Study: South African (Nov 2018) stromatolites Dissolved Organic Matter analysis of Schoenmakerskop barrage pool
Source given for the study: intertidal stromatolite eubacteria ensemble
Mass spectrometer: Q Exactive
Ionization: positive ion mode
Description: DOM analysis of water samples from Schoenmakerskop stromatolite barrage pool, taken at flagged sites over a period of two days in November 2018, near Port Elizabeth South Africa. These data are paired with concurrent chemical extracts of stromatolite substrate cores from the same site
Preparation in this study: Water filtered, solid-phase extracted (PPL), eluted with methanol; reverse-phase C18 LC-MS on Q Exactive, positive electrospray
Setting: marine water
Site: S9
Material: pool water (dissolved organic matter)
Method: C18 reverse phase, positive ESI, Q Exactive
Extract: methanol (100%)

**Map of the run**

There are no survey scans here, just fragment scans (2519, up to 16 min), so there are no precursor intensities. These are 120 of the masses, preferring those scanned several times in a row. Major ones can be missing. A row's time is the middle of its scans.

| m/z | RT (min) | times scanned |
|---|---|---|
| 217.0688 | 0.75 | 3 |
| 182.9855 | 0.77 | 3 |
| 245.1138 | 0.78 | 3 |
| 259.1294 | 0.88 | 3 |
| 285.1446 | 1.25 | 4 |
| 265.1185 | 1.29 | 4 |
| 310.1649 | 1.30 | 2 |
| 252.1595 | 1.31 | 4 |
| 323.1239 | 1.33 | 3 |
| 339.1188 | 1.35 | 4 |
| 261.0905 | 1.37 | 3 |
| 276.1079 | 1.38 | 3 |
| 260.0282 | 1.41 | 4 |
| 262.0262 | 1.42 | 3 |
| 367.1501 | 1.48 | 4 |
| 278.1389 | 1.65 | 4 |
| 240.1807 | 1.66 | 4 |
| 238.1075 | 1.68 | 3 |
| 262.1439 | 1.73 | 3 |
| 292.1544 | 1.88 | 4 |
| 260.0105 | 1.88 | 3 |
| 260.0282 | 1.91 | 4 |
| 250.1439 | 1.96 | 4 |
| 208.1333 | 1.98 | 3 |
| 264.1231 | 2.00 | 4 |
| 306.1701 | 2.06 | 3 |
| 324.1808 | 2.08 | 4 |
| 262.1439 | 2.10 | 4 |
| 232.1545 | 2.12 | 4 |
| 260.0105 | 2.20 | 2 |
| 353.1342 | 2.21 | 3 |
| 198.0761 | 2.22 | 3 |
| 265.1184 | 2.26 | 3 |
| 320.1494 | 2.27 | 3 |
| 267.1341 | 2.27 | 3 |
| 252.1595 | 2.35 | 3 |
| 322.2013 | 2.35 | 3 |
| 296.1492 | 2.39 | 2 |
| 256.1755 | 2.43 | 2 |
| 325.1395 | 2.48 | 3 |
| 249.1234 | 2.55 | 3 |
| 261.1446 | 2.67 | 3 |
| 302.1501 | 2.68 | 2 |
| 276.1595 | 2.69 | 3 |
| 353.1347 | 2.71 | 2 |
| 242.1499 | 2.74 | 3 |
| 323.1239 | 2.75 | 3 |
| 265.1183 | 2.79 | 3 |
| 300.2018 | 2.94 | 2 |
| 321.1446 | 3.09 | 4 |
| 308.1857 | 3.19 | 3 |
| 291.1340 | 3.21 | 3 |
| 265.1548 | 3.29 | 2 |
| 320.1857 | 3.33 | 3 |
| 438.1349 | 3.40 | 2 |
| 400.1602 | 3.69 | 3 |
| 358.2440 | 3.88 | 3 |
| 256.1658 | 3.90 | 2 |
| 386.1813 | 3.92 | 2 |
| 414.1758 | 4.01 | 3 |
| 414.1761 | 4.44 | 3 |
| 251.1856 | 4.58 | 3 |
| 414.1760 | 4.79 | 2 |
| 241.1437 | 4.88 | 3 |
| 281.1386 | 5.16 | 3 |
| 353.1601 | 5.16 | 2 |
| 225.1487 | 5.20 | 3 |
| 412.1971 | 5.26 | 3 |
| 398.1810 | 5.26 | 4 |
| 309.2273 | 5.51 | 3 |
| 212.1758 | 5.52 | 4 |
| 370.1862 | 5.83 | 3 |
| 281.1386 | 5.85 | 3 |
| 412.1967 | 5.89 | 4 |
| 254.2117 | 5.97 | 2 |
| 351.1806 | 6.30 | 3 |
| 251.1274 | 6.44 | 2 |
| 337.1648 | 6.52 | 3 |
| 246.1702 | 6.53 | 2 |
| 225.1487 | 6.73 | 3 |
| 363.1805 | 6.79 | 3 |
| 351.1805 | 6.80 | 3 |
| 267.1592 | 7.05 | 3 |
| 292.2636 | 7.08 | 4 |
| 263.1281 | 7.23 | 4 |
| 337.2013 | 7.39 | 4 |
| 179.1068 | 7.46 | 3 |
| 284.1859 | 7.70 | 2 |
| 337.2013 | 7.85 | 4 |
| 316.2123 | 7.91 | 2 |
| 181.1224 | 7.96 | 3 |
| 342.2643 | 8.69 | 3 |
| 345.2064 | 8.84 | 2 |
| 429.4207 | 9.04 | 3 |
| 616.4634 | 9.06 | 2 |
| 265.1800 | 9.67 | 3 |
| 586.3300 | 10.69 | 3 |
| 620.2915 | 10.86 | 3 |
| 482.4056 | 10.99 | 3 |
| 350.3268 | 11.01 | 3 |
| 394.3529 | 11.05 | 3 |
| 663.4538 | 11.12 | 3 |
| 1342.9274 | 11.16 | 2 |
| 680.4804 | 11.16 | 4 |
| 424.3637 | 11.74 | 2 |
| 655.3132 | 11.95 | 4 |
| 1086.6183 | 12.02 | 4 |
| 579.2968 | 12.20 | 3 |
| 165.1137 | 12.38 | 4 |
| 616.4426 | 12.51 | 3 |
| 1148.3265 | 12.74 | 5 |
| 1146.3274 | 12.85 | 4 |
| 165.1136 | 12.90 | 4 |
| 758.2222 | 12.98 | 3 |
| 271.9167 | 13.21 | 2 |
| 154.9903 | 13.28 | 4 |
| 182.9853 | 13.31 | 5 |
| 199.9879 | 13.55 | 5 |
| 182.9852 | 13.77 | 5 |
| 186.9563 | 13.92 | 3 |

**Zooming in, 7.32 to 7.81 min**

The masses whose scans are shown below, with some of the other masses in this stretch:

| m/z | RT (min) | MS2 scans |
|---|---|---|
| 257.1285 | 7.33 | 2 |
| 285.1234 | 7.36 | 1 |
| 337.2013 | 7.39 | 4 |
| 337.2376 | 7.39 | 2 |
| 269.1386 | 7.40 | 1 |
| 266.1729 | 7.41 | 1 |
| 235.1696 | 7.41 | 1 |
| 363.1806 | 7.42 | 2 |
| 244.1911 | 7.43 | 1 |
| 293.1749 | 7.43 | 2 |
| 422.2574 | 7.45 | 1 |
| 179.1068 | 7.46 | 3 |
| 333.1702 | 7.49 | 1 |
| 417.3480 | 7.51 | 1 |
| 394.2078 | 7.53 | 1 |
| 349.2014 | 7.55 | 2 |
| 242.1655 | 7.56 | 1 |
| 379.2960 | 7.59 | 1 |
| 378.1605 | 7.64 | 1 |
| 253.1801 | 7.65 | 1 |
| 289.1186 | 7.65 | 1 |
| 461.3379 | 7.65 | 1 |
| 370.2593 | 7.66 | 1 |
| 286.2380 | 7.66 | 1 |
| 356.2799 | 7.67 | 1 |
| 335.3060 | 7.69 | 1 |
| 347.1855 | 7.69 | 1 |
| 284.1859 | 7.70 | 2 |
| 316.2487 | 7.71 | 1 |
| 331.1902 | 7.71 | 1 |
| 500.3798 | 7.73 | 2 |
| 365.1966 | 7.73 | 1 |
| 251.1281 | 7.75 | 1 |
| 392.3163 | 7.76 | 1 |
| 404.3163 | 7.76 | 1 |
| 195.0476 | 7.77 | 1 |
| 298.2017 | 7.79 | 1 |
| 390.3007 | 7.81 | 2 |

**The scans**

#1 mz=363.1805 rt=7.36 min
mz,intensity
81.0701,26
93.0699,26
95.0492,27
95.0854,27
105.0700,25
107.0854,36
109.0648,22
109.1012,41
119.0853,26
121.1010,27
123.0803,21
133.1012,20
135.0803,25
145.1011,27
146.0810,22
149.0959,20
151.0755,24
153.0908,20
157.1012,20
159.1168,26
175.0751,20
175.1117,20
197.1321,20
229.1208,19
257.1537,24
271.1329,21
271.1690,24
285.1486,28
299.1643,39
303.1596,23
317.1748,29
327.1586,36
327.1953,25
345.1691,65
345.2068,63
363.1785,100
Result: C20H27O6+; most likely C20H26O6 as [M+H]+. No structure assigned.
Peak formulas, by exact mass:
81.0701 C6H9+
93.0699 C7H9+
95.0492 C6H7O+
95.0854 C7H11+
105.0700 C8H9+
107.0854 C8H11+
109.0648 C7H9O+
109.1012 C8H13+
119.0853 C9H11+
121.1010 C9H13+
123.0803 C8H11O+
133.1012 C10H13+
135.0803 C9H11O+
145.1011 C11H13+
149.0959 C10H13O+
151.0755 C9H11O2+
153.0908 C9H13O2+
157.1012 C12H13+
159.1168 C12H15+
175.0751 C11H11O2+
175.1117 C12H15O+
197.1321 C15H17+
257.1537 C17H21O2+
271.1329 C17H19O3+ (loss of C3H8O3)
271.1690 C18H23O2+ (loss of C2H4O4)
285.1486 C18H21O3+ (loss of C2H6O3)
299.1643 C19H23O3+ (loss of CH2O2 + H2O)
303.1596 C18H23O4+ (loss of C2H4O2)
317.1748 C19H25O4+ (loss of CH2O2)
327.1586 C20H23O4+ (loss of 2 H2O)
345.1691 C20H25O5+ (loss of H2O)
363.1785 precursor

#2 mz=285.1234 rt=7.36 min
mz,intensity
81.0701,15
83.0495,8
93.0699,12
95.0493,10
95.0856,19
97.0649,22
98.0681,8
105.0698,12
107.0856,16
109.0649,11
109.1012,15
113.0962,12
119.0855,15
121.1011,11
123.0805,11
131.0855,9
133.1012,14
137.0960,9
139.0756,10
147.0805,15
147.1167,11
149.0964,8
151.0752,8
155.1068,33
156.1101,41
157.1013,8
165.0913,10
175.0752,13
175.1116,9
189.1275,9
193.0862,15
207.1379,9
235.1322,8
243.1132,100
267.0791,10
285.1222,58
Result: Tentative composition C16H17N2O3+.
Peak formulas, by exact mass:
81.0701 C6H9+
83.0495 C5H7O+
93.0699 C7H9+
95.0493 C6H7O+
95.0856 C7H11+
97.0649 C6H9O+
105.0698 C8H9+
107.0856 C8H11+
109.0649 C7H9O+
109.1012 C8H13+
119.0855 C9H11+
121.1011 C9H13+
123.0805 C8H11O+
131.0855 C10H11+
133.1012 C10H13+
137.0960 C9H13O+
139.0756 C8H11O2+
147.0805 C10H11O+
149.0964 C10H13O+
151.0752 C9H11O2+
157.1013 C12H13+
165.0913 C10H13O2+
175.0752 C11H11O2+
175.1116 C12H15O+
189.1275 C13H17O+ (loss of C3N2O2)
193.0862 C11H13O3+ (loss of C5H4N2)
243.1132 C14H15N2O2+ (loss of C2H2O)
285.1222 precursor

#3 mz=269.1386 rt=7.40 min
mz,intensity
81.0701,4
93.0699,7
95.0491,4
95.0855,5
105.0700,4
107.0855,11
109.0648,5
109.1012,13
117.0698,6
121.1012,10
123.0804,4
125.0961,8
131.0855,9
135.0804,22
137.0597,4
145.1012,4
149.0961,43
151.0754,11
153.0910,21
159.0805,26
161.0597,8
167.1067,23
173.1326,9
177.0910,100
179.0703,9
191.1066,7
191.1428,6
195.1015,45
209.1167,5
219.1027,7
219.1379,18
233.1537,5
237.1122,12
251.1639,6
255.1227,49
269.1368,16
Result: C14H21O5+; most likely C14H20O5 as [M+H]+. No structure assigned.
Peak formulas, by exact mass:
93.0699 C7H9+
95.0491 C6H7O+
95.0855 C7H11+
107.0855 C8H11+
109.0648 C7H9O+
109.1012 C8H13+
117.0698 C9H9+
121.1012 C9H13+
123.0804 C8H11O+
125.0961 C8H13O+
131.0855 C10H11+
135.0804 C9H11O+
137.0597 C8H9O2+
149.0961 C10H13O+
151.0754 C9H11O2+
153.0910 C9H13O2+
159.0805 C11H11O+
167.1067 C10H15O2+
173.1326 C13H17+ (loss of CH4O5)
177.0910 C11H13O2+ (loss of C3H8O3)
179.0703 C10H11O3+ (loss of C4H10O2)
191.1066 C12H15O2+ (loss of C2H6O3)
191.1428 C13H19O+ (loss of CH2O4)
195.1015 C11H15O3+ (loss of C3H6O2)
209.1167 C12H17O3+ (loss of C2H4O2)
237.1122 C13H17O4+ (loss of CH4O)
255.1227 C13H19O5+ (loss of CH2)
269.1368 precursor

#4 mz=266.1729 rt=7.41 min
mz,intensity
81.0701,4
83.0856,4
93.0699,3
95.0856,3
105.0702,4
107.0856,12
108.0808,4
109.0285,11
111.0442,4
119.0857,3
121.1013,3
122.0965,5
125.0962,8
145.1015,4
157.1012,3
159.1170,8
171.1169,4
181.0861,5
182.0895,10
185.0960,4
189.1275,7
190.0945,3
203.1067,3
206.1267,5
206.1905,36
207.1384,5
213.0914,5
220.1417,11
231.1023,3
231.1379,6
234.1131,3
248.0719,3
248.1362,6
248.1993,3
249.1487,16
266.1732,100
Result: The ion is C13H25NNaO3+. Another ion of the same compound would help confirm this.

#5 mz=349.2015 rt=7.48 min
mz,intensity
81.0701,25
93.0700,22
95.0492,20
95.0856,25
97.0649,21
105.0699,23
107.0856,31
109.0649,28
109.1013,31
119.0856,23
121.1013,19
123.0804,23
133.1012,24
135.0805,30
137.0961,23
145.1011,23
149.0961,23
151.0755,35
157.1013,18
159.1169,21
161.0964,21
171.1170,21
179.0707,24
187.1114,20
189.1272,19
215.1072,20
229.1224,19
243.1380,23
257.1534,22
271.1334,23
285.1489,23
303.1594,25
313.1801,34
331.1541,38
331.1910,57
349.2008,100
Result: C20H29O5+; most likely C20H28O5 as [M+H]+. No structure assigned.
Peak formulas, by exact mass:
81.0701 C6H9+
93.0700 C7H9+
95.0492 C6H7O+
95.0856 C7H11+
97.0649 C6H9O+
105.0699 C8H9+
107.0856 C8H11+
109.0649 C7H9O+
109.1013 C8H13+
119.0856 C9H11+
121.1013 C9H13+
123.0804 C8H11O+
133.1012 C10H13+
135.0805 C9H11O+
137.0961 C9H13O+
145.1011 C11H13+
149.0961 C10H13O+
151.0755 C9H11O2+
157.1013 C12H13+
159.1169 C12H15+
161.0964 C11H13O+
171.1170 C13H15+
179.0707 C10H11O3+
187.1114 C13H15O+
189.1272 C13H17O+
215.1072 C14H15O2+
229.1224 C15H17O2+
243.1380 C16H19O2+
257.1534 C17H21O2+ (loss of C3H8O3)
271.1334 C17H19O3+
285.1489 C18H21O3+
303.1594 C18H23O4+ (loss of C2H6O)
313.1801 C20H25O3+ (loss of 2 H2O)
331.1910 C20H27O4+ (loss of H2O)
349.2008 precursor

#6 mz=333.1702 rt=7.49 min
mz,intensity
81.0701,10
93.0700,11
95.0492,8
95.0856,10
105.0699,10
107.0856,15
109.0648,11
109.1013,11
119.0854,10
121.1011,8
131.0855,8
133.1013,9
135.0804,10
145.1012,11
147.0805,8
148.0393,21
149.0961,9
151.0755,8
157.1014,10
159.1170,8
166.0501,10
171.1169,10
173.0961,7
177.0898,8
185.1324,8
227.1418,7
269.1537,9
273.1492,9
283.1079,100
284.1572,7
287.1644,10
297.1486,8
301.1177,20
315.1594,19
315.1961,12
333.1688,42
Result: Tentative composition C19H25O5+.

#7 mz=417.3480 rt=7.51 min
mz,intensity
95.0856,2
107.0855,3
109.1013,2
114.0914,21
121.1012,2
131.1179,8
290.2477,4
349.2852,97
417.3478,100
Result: Tentative composition C26H45N2O2+.
Peak formulas, by exact mass:
114.0914 C6H12NO+
131.1179 C6H15N2O+
290.2477 C19H32NO+
349.2852 C21H37N2O2+ (loss of C5H8)
417.3478 precursor

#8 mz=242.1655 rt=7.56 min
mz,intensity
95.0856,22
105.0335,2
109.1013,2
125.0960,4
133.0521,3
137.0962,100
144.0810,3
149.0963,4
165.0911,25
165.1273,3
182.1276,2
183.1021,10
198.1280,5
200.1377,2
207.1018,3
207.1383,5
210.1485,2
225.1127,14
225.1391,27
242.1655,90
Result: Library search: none. Formula: undetermined. Mass differences fit NH3 to 225.1391. Small ions: 95.0856 C7H11+.

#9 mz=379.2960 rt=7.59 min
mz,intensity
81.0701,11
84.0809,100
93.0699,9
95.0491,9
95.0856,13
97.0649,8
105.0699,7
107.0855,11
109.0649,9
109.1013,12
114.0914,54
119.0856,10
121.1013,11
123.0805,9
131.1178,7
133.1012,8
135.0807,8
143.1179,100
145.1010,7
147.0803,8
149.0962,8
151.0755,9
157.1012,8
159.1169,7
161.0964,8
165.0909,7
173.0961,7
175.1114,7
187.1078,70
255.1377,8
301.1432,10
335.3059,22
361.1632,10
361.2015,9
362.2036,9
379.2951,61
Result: Tentative composition C22H39N2O3+.
Peak formulas, by exact mass:
81.0701 C6H9+
84.0809 C5H10N+
93.0699 C7H9+
95.0491 C6H7O+
95.0856 C7H11+
97.0649 C6H9O+
105.0699 C8H9+
107.0855 C8H11+
109.0649 C7H9O+
109.1013 C8H13+
114.0914 C6H12NO+
119.0856 C9H11+
121.1013 C9H13+
123.0805 C8H11O+
131.1178 C6H15N2O+
133.1012 C10H13+
135.0807 C9H11O+
143.1179 C7H15N2O+
145.1010 C11H13+
147.0803 C10H11O+
149.0962 C10H13O+
151.0755 C9H11O2+
157.1012 C12H13+
159.1169 C12H15+
161.0964 C11H13O+
165.0909 C10H13O2+
173.0961 C12H13O+
175.1114 C12H15O+
187.1078 C8H15N2O3+
335.3059 C21H39N2O+ (loss of CO2)
379.2951 precursor

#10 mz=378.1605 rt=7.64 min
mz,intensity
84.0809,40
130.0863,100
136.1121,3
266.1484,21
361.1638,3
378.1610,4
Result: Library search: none. Ranked ion formulas (unconfirmed): C12H28NO12+ 0.57. Small ions: 130.0863 C6H12NO2+, 84.0809 C5H10N+. Often a marker: 84.0809 (lysine or pipecolate immonium); isomers are possible.

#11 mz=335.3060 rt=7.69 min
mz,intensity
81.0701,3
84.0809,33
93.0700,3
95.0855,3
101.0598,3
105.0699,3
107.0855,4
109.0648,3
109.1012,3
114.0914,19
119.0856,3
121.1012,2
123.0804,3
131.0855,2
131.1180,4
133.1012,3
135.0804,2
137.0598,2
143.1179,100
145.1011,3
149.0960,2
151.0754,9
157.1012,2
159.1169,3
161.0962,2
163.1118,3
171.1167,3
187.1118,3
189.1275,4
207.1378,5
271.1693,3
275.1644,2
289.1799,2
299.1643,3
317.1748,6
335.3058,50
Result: C21H39N2O+; most likely C21H38N2O as [M+H]+. No structure assigned.
Candidates for C21H38N2O [M+H]+, with the chance of each:
12% CC(=O)NCCCCNCC=C(C)CCC=C(C)CCC=C(C)C (in silico)
88% other
Peak formulas, by exact mass:
84.0809 C5H10N+
107.0855 C8H11+
114.0914 C6H12NO+
131.1180 C6H15N2O+
143.1179 C7H15N2O+
335.3058 precursor

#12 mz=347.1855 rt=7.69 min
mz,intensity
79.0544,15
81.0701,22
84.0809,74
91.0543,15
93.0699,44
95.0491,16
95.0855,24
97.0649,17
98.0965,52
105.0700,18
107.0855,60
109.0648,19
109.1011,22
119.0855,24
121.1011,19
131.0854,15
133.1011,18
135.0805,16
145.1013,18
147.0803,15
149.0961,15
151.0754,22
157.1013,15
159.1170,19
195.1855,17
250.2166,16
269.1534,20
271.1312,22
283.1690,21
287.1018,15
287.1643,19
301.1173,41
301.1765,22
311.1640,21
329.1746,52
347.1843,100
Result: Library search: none. Formula: undetermined. Mass differences fit H2O to 329.1746, 2 H2O to 311.1640, C2H4O2 to 287.1643, CH2O2 + H2O to 283.1690. Small ions: 159.1170 C12H15+, 157.1013 C12H13+, 151.0754 C9H11O2+, 149.0961 C10H13O+, 145.1013 C11H13+, 135.0805 C9H11O+, 133.1011 C10H13+, 131.0854 C10H11+, 121.1011 C9H13+, 119.0855 C9H11+, 109.1011 C8H13+, 109.0648 C7H9O+, 107.0855 C8H11+, 105.0700 C8H9+, 98.0965 C6H12N+, 97.0649 C6H9O+, 95.0855 C7H11+, 95.0491 C6H7O+, 93.0699 C7H9+, 91.0543 C7H7+, 84.0809 C5H10N+, 81.0701 C6H9+, 79.0544 C6H7+. Often a marker: 91.0543 (benzyl or tropylium), 84.0809 (lysine or pipecolate immonium); isomers are possible.

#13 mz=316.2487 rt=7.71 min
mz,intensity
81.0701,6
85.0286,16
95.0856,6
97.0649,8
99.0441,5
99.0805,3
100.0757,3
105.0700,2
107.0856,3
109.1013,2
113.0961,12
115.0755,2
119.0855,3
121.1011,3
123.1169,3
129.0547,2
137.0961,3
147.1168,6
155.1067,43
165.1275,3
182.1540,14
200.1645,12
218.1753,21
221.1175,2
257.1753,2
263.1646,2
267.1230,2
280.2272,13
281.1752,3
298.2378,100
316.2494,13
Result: The ion is C17H34NO4+.
Peak formulas, by exact mass:
81.0701 C6H9+
85.0286 C4H5O2+
95.0856 C7H11+
97.0649 C6H9O+
99.0441 C5H7O2+
113.0961 C7H13O+
147.1168 C11H15+
155.1067 C9H15O2+
182.1540 C11H20NO+
200.1645 C11H22NO2+
218.1753 C11H24NO3+ (loss of C6H10O)
280.2272 C17H30NO2+ (loss of 2 H2O)
298.2378 C17H32NO3+ (loss of H2O)
316.2494 precursor

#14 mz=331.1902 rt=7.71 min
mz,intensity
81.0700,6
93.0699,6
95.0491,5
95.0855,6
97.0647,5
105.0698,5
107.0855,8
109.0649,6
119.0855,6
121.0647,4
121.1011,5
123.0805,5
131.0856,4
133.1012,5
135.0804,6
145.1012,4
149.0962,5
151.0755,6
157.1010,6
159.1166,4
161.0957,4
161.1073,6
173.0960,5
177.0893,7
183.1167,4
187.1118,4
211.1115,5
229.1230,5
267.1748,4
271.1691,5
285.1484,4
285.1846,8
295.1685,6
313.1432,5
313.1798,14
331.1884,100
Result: The ion is C20H27O4+.
Peak formulas, by exact mass:
81.0700 C6H9+
93.0699 C7H9+
95.0491 C6H7O+
95.0855 C7H11+
97.0647 C6H9O+
105.0698 C8H9+
107.0855 C8H11+
109.0649 C7H9O+
119.0855 C9H11+
121.0647 C8H9O+
121.1011 C9H13+
123.0805 C8H11O+
131.0856 C10H11+
133.1012 C10H13+
135.0804 C9H11O+
145.1012 C11H13+
149.0962 C10H13O+
151.0755 C9H11O2+
157.1010 C12H13+
159.1166 C12H15+
161.0957 C11H13O+
173.0960 C12H13O+
183.1167 C14H15+
187.1118 C13H15O+
211.1115 C15H15O+
229.1230 C15H17O2+
267.1748 C19H23O+ (loss of CH2O2 + H2O)
271.1691 C18H23O2+ (loss of C2H4O2)
285.1484 C18H21O3+ (loss of C2H6O)
285.1846 C19H25O2+ (loss of CH2O2)
295.1685 C20H23O2+ (loss of 2 H2O)
313.1798 C20H25O3+ (loss of H2O)
331.1884 precursor

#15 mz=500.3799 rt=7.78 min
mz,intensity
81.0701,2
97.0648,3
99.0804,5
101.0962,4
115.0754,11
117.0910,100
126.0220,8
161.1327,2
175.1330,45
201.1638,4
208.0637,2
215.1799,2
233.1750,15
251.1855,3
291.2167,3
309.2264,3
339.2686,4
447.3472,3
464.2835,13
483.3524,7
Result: [M+NH4]+ of C24H50O9; probably PPG (8), CC(O)COC(C)COC(C)COC(C)COC(C)COC(C)COC(C)COC(C)CO or a near isomer.
Candidates for C24H50O9 [M+NH4]+, with the chance of each:
21% PPG (8), CC(O)COC(C)COC(C)COC(C)COC(C)COC(C)COC(C)COC(C)CO
79% other
Peak formulas, by exact mass:
99.0804 C6H11O+
101.0962 C6H13O+
115.0754 C6H11O2+
117.0910 C6H13O2+
175.1330 C9H19O3+
233.1750 C12H25O4+
483.3524 C24H51O9+ (loss of NH3)

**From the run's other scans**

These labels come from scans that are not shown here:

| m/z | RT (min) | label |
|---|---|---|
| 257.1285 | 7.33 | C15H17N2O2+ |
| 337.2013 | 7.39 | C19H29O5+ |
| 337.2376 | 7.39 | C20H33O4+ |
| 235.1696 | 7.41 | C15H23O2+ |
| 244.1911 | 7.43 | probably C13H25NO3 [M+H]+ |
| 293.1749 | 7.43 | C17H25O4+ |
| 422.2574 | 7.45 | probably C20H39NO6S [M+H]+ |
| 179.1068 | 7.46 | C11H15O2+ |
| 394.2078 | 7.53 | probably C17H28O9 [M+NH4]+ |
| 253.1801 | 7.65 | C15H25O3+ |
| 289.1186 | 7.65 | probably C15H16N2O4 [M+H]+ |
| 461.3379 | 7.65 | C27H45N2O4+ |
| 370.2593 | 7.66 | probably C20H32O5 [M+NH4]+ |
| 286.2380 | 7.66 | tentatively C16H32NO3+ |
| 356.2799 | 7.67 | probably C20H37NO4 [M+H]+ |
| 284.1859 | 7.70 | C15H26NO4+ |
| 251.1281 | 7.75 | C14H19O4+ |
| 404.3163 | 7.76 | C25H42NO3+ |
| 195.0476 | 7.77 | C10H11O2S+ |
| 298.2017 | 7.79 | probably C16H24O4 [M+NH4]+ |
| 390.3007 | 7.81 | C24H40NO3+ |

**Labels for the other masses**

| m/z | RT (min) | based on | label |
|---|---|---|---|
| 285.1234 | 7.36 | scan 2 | tentatively C16H17N2O3+ |
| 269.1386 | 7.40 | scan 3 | probably C14H20O5 [M+H]+ |
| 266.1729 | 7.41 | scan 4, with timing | probably [M+Na]+ of the molecule that gives 244.1911 (C13H25NO3) |
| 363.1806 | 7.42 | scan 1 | probably C20H26O6 [M+H]+ |
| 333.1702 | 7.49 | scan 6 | tentatively C19H25O5+ |
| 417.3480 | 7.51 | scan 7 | tentatively C26H45N2O2+ |
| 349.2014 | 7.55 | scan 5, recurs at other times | probably C20H28O5 [M+H]+ (perhaps background, or a peak's tail) |
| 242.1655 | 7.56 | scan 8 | unknown |
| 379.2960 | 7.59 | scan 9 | tentatively C22H39N2O3+ |
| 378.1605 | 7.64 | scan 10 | unknown |
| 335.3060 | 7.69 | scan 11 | probably C21H38N2O [M+H]+ |
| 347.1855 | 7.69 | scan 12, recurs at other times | unknown (perhaps background, or a peak's tail) |
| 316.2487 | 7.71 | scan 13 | C17H34NO4+ |
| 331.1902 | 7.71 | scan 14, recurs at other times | C20H27O4+ (perhaps background, or a peak's tail) |
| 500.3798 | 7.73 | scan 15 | likely PPG (8) or an isomer, C24H50O9 [M+NH4]+, usually a lab contaminant |
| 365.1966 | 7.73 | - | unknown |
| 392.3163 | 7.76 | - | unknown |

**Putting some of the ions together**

- At 7.43 min, 2 masses probably come from one molecule, C13H25NO3: 244.1911 [M+H]+ and 266.1729 [M+Na]+.